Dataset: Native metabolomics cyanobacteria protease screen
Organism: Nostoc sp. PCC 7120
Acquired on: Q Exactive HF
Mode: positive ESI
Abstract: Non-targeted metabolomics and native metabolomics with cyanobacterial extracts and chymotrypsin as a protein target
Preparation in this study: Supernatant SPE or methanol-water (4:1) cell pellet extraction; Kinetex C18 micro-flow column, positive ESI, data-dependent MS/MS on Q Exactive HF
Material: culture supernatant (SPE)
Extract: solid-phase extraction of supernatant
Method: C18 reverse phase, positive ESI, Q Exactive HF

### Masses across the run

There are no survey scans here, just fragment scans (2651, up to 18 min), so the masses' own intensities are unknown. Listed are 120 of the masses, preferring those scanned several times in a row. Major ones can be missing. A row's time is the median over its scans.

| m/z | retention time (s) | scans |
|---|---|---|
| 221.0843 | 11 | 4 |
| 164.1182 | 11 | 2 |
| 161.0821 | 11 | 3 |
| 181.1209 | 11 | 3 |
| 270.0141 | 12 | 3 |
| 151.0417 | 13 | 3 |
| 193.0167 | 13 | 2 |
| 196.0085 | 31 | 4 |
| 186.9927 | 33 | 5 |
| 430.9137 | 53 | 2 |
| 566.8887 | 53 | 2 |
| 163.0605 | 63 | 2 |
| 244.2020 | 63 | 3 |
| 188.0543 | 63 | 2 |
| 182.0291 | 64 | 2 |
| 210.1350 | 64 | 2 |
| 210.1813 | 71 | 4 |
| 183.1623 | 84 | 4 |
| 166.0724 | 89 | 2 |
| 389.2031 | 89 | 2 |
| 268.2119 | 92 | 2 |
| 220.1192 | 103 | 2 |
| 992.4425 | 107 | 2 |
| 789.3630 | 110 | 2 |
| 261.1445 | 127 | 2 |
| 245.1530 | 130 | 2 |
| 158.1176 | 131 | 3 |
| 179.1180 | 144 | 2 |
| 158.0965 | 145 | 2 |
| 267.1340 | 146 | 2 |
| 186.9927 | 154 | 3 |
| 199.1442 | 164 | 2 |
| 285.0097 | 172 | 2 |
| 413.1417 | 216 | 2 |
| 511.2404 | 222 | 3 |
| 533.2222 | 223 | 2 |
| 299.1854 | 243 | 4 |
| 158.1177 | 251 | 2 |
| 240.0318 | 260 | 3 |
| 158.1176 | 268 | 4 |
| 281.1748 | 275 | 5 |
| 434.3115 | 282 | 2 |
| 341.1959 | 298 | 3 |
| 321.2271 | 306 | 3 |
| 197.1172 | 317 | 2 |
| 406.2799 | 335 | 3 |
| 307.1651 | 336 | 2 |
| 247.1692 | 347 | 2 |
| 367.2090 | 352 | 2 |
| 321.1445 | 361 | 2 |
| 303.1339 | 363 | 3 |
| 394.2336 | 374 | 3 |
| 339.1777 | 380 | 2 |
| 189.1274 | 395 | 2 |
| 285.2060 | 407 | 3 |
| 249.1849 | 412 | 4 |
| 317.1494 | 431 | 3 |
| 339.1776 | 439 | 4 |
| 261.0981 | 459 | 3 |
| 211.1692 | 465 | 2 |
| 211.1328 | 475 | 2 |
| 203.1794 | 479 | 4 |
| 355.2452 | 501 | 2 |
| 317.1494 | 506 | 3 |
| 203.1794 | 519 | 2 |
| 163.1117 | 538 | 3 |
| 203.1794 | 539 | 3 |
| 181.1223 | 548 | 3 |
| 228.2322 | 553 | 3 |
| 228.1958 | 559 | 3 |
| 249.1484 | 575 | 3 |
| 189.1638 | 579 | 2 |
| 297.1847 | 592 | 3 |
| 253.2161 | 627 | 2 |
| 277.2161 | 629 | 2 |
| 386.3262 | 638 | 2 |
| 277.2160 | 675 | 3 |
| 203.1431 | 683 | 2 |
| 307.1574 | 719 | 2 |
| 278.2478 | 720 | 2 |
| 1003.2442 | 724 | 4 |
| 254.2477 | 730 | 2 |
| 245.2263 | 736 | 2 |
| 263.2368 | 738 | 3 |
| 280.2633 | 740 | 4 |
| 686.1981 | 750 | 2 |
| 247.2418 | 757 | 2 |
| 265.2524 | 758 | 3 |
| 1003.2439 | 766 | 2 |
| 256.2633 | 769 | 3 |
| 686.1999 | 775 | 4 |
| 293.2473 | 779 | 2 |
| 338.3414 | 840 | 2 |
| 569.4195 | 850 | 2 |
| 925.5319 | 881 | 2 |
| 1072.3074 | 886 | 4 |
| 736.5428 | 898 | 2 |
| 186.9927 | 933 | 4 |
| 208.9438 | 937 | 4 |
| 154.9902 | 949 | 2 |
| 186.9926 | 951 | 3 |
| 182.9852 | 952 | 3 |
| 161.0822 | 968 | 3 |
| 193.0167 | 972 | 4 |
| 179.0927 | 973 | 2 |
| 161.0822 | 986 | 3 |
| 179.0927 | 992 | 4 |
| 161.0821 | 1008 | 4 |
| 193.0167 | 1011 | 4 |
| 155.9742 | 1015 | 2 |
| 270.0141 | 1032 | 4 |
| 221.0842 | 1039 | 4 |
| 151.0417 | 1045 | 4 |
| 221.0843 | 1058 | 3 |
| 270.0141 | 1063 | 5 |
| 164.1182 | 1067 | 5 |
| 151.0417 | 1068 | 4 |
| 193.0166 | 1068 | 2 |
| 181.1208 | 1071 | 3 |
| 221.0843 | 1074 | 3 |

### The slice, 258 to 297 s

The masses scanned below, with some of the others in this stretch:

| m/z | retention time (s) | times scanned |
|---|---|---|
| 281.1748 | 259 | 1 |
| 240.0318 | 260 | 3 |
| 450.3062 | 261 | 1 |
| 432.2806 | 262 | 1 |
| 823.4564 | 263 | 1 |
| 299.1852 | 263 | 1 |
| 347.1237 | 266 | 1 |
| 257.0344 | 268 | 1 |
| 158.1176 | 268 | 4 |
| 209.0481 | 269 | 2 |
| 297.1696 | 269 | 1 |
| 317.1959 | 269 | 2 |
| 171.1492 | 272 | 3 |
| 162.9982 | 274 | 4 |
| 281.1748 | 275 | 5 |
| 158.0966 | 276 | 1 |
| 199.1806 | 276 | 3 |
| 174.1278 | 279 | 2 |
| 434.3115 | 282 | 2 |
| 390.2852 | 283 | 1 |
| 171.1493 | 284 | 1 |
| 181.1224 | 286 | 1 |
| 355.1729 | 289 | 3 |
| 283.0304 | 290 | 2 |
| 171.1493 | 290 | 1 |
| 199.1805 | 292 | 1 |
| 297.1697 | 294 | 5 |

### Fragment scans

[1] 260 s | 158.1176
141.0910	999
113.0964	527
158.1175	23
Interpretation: Ion formula C8H16NO2+; adduct and structure open.

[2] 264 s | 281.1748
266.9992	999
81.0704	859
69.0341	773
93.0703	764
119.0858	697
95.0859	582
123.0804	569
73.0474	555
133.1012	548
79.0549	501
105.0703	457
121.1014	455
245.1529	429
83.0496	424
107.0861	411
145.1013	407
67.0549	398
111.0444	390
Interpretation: Ion formula C16H25O4+; adduct and structure open.

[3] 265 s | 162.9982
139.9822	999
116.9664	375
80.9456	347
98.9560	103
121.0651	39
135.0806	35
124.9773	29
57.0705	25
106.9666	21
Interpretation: Reads as inorganic or metal-containing ion.

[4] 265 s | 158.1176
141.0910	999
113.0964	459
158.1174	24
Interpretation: Ion formula C8H16NO2+; adduct and structure open.

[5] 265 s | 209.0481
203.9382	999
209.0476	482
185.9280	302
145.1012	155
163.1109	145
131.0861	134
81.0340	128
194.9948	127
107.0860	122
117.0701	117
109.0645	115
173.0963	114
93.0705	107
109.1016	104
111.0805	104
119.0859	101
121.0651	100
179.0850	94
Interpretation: Reads as inorganic or metal-containing ion. This scan alone may not settle the call.

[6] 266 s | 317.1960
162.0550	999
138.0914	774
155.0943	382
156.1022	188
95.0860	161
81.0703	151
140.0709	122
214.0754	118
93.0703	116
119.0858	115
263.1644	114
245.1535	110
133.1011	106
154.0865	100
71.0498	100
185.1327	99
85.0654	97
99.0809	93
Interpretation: Ion formula C16H29O6+; adduct and structure open. Another ion of the same compound would help confirm this. Some main peaks are unassigned, so the spectrum may be mixed.

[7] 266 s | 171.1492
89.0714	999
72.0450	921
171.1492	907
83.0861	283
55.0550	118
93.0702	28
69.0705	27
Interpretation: Ion C9H19N2O+, likely [M+H]+ of C9H18N2O; structure open.
Chance of each structure for C9H18N2O [M+H]+: 3-Cyclohexyl-1,1-dimethylurea, CN(C)C(=O)NC1CCCCC1, p=0.28; something else, p=0.72

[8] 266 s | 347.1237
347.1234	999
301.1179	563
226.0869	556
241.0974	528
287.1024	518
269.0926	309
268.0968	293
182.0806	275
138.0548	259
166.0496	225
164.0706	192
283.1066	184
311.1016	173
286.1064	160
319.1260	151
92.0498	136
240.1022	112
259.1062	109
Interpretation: Ion C17H19N2O6+, likely [M+H]+ of C17H18N2O6; structure open.

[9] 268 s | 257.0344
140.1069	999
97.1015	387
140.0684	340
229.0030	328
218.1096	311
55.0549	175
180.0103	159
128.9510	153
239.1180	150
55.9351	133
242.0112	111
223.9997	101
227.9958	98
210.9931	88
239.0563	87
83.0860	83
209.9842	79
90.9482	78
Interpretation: Mass differences fit C2H4 to 229.0030.

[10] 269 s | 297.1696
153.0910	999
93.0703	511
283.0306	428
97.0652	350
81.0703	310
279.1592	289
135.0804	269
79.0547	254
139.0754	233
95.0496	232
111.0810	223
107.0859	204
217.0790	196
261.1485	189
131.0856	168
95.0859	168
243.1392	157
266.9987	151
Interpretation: Ion formula C16H25O5+; adduct and structure open.

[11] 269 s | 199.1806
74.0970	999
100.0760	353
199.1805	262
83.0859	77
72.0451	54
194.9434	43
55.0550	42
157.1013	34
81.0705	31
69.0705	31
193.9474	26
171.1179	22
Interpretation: Ion C11H23N2O+, likely [M+H]+ of C11H22N2O; structure open. Class: Organic carbonic acids and derivatives.
Chance of each structure for C11H22N2O [M+H]+: 3-cyclohexyl-1,1-diethylurea, CCN(CC)C(=O)NC1CCCCC1, p=0.20; something else, p=0.80

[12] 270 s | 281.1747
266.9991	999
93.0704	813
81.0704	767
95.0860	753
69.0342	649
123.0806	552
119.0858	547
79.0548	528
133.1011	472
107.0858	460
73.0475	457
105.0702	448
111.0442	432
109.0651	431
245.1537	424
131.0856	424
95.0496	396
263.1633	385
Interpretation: Ion formula C16H25O4+; adduct and structure open.

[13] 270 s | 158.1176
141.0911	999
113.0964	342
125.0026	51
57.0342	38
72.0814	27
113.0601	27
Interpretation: Ion formula C8H16NO2+; adduct and structure open.

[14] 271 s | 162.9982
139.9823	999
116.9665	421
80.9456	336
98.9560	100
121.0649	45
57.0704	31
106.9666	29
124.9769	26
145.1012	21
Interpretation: Reads as inorganic or metal-containing ion.

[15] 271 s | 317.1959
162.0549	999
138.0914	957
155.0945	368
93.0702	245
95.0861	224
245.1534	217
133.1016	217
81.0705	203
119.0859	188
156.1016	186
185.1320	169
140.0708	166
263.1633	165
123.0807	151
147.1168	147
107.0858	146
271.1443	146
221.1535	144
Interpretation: Fragments with one fitting formula: 140.0708 C7H10NO2+, 138.0914 C8H12NO+, 95.0861 C7H11+, 93.0702 C7H9+, 81.0705 C6H9+.

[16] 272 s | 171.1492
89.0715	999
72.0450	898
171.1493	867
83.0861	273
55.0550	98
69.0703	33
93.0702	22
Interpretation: Ion C9H19N2O+, likely [M+H]+ of C9H18N2O; structure open.
Chance of each structure for C9H18N2O [M+H]+: 3-Cyclohexyl-1,1-dimethylurea, CN(C)C(=O)NC1CCCCC1, p=0.28; something else, p=0.72

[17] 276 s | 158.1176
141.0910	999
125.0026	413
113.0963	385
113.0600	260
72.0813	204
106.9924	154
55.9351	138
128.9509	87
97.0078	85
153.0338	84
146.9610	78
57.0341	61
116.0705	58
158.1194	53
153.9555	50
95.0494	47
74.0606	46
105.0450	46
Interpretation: Ion formula C8H16NO2+; adduct and structure open.

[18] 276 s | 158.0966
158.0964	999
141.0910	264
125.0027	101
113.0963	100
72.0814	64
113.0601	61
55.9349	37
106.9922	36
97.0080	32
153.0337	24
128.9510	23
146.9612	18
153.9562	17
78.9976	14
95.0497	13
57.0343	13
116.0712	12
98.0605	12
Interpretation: Tentative composition C11H12N+. Another ion of the same compound would help confirm this.

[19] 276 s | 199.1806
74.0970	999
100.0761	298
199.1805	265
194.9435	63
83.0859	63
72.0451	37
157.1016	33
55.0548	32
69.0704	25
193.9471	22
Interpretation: Ion C11H23N2O+, likely [M+H]+ of C11H22N2O; structure open.
Chance of each structure for C11H22N2O [M+H]+: 3-cyclohexyl-1,1-diethylurea, CCN(CC)C(=O)NC1CCCCC1, p=0.20; something else, p=0.80

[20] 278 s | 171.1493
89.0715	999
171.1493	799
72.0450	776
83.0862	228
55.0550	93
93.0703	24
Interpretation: Ion C9H19N2O+, likely [M+H]+ of C9H18N2O; structure open.
Chance of each structure for C9H18N2O [M+H]+: 3-Cyclohexyl-1,1-dimethylurea, CN(C)C(=O)NC1CCCCC1, p=0.28; something else, p=0.72

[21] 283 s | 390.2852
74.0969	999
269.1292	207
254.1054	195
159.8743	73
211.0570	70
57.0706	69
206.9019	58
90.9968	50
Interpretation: Formula candidates: C20H40NO6+ 0.20. Fragments with one fitting formula: 74.0969 C4H12N+.

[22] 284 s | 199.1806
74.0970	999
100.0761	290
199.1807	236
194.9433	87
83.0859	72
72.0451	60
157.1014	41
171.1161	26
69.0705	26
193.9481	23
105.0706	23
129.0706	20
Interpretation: Ion C11H23N2O+, likely [M+H]+ of C11H22N2O; structure open.
Chance of each structure for C11H22N2O [M+H]+: 3-cyclohexyl-1,1-diethylurea, CCN(CC)C(=O)NC1CCCCC1, p=0.20; something else, p=0.80

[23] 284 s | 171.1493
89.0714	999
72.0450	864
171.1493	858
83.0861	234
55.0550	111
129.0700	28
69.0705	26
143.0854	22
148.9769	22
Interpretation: Ion C9H19N2O+, likely [M+H]+ of C9H18N2O; structure open.
Chance of each structure for C9H18N2O [M+H]+: 3-Cyclohexyl-1,1-dimethylurea, CN(C)C(=O)NC1CCCCC1, p=0.28; something else, p=0.72

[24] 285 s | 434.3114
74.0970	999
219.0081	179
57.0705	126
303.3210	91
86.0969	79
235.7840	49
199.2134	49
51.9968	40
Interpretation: Ion C22H44NO7+, likely [M+H]+ of C22H43NO7; structure open.
Chance of each structure for C22H40O7 [M+NH4]+: Agaric Acid, CCCCCCCCCCCCCCCCC(C(=O)O)C(O)(CC(=O)O)C(=O)O, p=0.13; something else, p=0.87

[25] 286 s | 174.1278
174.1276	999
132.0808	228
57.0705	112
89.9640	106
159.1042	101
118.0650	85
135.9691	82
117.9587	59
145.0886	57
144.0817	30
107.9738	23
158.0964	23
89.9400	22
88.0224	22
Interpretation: Tentatively 2,2,4-Trimethyl-1,2-dihydroquinoline, CC1=CC(C)(C)Nc2ccccc21 (C12H15N, [M+H]+).
Chance of each structure for C12H15N [M+H]+: 2,2,4-Trimethyl-1,2-dihydroquinoline, CC1=CC(C)(C)Nc2ccccc21, p=0.65; 3-tert-butyl-1H-indole, CC(C)(C)c1c[nH]c2ccccc12, p=0.06; 2-tert-butyl-3H-indole, CC(C)(C)C1=Nc2ccccc2C1, p=0.04; something else, p=0.25

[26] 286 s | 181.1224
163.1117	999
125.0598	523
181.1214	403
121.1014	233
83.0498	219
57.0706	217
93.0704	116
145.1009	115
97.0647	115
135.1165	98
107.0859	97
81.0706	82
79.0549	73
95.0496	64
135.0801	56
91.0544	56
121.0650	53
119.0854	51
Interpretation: Ion C11H17O2+, likely [M+H]+ of C11H16O2; structure open.
Chance of each structure for C11H16O2 [M+H]+: Dihydroactinidiolide, CC1(C)CCCC2(C)OC(=O)C=C12, p=0.24; 4-(4-methylpent-3-enyl)-2,3-dihydropyran-6-one, CC(C)=CCCC1=CC(=O)OCC1, p=0.05; something else, p=0.71

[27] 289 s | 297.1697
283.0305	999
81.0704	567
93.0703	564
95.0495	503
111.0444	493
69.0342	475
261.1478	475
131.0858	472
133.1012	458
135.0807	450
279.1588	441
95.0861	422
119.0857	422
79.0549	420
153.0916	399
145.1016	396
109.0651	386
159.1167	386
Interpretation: Ion formula C16H25O5+; adduct and structure open.

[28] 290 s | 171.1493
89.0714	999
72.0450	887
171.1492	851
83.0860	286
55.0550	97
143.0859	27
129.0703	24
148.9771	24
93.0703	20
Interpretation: Ion C9H19N2O+, likely [M+H]+ of C9H18N2O; structure open.
Chance of each structure for C9H18N2O [M+H]+: 3-Cyclohexyl-1,1-dimethylurea, CN(C)C(=O)NC1CCCCC1, p=0.28; something else, p=0.72

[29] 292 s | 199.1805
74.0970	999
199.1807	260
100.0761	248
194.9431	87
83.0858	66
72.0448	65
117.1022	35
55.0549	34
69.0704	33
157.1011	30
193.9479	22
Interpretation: Ion C11H23N2O+, likely [M+H]+ of C11H22N2O; structure open.
Chance of each structure for C11H22N2O [M+H]+: 3-cyclohexyl-1,1-diethylurea, CCN(CC)C(=O)NC1CCCCC1, p=0.20; something else, p=0.80

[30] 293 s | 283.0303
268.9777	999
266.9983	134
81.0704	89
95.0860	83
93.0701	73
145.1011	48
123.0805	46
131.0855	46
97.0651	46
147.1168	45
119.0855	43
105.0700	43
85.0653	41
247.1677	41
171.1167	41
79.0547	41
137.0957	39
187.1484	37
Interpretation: Fragments with one fitting formula: 81.0704 C6H9+.

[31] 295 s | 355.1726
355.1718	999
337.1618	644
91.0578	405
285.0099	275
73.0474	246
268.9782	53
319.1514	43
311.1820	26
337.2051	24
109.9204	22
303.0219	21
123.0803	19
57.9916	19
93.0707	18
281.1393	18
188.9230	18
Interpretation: Ion C16H28NaO7+, likely [M+Na]+ of C16H28O7; structure open.

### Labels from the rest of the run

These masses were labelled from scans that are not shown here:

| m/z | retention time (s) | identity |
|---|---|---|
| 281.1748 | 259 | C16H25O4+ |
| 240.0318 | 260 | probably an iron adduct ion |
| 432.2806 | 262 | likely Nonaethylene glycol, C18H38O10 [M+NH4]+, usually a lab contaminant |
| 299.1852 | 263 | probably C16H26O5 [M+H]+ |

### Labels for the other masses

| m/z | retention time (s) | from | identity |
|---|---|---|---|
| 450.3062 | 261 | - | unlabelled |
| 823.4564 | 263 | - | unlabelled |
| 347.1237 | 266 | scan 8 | probably C17H18N2O6 [M+H]+ |
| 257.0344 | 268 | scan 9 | unlabelled |
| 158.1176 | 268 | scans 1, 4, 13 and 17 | C8H16NO2+ |
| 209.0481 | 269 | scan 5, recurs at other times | probably an inorganic or metal-containing ion (perhaps background, or a peak's tail) |
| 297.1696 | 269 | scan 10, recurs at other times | C16H25O5+ (perhaps background, or a peak's tail) |
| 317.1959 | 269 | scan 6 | probably C16H29O6+ (the spectrum may be mixed) |
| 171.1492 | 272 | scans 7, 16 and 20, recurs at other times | probably C9H18N2O [M+H]+ (perhaps background, or a peak's tail) |
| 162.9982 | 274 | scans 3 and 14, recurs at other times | probably an inorganic or metal-containing ion (perhaps background, or a peak's tail) |
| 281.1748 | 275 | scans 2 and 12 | C16H25O4+ |
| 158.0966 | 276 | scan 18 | tentatively C11H12N+ |
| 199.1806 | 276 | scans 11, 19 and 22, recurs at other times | probably C11H22N2O [M+H]+ (perhaps background, or a peak's tail) |
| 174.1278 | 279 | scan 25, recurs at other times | tentatively 2,2,4-Trimethyl-1,2-dihydroquinoline, C12H15N [M+H]+, usually a lab contaminant (perhaps background, or a peak's tail) |
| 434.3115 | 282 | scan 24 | probably C22H43NO7 [M+H]+ |
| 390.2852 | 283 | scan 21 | unlabelled |
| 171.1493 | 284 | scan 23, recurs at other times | probably C9H18N2O [M+H]+ (perhaps background, or a peak's tail) |
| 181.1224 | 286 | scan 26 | probably C11H16O2 [M+H]+ |
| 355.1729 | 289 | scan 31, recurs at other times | probably C16H28O7 [M+Na]+ (perhaps background, or a peak's tail) |
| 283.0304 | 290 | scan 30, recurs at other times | unlabelled (perhaps background, or a peak's tail) |
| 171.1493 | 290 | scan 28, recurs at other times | probably C9H18N2O [M+H]+ (perhaps background, or a peak's tail) |
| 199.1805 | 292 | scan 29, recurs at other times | probably C11H22N2O [M+H]+ (perhaps background, or a peak's tail) |
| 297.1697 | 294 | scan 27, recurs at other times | C16H25O5+ (perhaps background, or a peak's tail) |